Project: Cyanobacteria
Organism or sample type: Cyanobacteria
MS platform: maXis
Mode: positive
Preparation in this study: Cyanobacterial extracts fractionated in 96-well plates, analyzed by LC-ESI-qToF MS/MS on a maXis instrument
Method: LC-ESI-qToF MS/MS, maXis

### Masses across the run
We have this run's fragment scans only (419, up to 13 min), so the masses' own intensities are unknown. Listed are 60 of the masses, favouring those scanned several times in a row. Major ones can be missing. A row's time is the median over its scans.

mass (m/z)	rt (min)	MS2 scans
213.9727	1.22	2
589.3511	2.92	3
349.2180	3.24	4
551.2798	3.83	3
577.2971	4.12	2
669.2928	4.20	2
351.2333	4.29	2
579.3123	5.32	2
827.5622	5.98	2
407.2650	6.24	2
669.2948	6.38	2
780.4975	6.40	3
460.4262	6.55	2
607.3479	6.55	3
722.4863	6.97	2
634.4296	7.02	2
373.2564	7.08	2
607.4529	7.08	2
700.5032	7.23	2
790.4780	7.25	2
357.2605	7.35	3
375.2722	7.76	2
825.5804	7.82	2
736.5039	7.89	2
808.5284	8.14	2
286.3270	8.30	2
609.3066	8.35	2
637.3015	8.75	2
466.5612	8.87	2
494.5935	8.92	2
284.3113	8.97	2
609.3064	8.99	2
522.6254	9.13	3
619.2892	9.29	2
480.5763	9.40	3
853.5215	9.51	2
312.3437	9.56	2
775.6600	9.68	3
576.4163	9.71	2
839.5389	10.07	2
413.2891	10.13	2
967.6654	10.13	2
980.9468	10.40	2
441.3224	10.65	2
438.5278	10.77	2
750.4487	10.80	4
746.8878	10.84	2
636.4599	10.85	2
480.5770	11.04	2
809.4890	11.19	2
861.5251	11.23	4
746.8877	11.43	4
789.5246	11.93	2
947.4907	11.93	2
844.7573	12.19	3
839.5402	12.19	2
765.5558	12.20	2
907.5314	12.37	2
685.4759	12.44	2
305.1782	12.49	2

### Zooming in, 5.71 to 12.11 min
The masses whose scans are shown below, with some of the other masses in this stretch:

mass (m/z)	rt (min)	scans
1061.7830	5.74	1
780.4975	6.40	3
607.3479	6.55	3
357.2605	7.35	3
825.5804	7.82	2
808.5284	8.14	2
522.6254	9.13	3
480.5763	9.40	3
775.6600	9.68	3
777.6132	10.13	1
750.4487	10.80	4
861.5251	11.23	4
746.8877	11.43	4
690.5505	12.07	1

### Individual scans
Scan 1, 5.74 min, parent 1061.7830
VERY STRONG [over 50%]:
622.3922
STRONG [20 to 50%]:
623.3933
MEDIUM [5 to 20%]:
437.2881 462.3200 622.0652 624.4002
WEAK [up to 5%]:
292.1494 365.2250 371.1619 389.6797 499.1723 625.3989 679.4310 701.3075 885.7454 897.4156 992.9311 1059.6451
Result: A weak lead: PI 53:4, C62H113O13P, [M+H-2H2O]+. Estimated probability 0.56.
Peaks:
- 679.4310 C38H64O8P+
- 885.7454 C56H102O5P+

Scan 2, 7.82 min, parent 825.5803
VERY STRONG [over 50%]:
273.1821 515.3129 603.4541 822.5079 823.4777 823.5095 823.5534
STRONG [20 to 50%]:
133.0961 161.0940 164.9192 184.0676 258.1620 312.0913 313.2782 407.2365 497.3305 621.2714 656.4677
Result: A weak lead: FA 16:1 amide of phenylalanine, C25H39NO3, [2M+Na]+. This ion alone may not settle the call. Estimated probability 0.51.
Peaks:
- 133.0961 C5H13N2O2+
- 161.0940 C9H14NaO+

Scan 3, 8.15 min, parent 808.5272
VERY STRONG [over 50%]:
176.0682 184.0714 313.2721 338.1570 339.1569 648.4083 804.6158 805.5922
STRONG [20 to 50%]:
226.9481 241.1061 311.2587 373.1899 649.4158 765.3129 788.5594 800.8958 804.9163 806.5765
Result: Ion formula probably C48H75NO7P+. This ion alone may not settle the call.

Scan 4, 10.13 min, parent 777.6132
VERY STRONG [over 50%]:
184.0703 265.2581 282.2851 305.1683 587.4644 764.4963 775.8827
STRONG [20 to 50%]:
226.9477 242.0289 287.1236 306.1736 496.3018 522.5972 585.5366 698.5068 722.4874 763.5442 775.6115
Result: A weak lead: PC 34:1, C42H82NO8P, [M+NH4]+.

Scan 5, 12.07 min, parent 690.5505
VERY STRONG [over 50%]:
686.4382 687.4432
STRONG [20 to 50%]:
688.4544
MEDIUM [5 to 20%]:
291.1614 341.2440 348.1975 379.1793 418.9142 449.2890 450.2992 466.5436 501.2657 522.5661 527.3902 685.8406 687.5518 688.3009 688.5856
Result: Ion formula probably C38H77NO7P+. A better scan would help confirm this. Some main peaks are unassigned, so the spectrum may be mixed.

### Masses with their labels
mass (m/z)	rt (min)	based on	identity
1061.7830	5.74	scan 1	tentatively PI 53:4, C62H113O13P [M+H-2H2O]+
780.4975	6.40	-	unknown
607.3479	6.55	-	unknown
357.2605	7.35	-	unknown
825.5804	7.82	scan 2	tentatively FA 16:1 amide of phenylalanine, C25H39NO3 [2M+Na]+
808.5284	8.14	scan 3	tentatively C48H75NO7P+
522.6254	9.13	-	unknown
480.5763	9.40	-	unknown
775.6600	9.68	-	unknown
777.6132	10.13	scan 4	tentatively PC 34:1, C42H82NO8P [M+NH4]+
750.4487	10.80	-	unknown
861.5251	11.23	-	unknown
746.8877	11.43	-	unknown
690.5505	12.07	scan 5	tentatively C38H77NO7P+ (the spectrum may be mixed)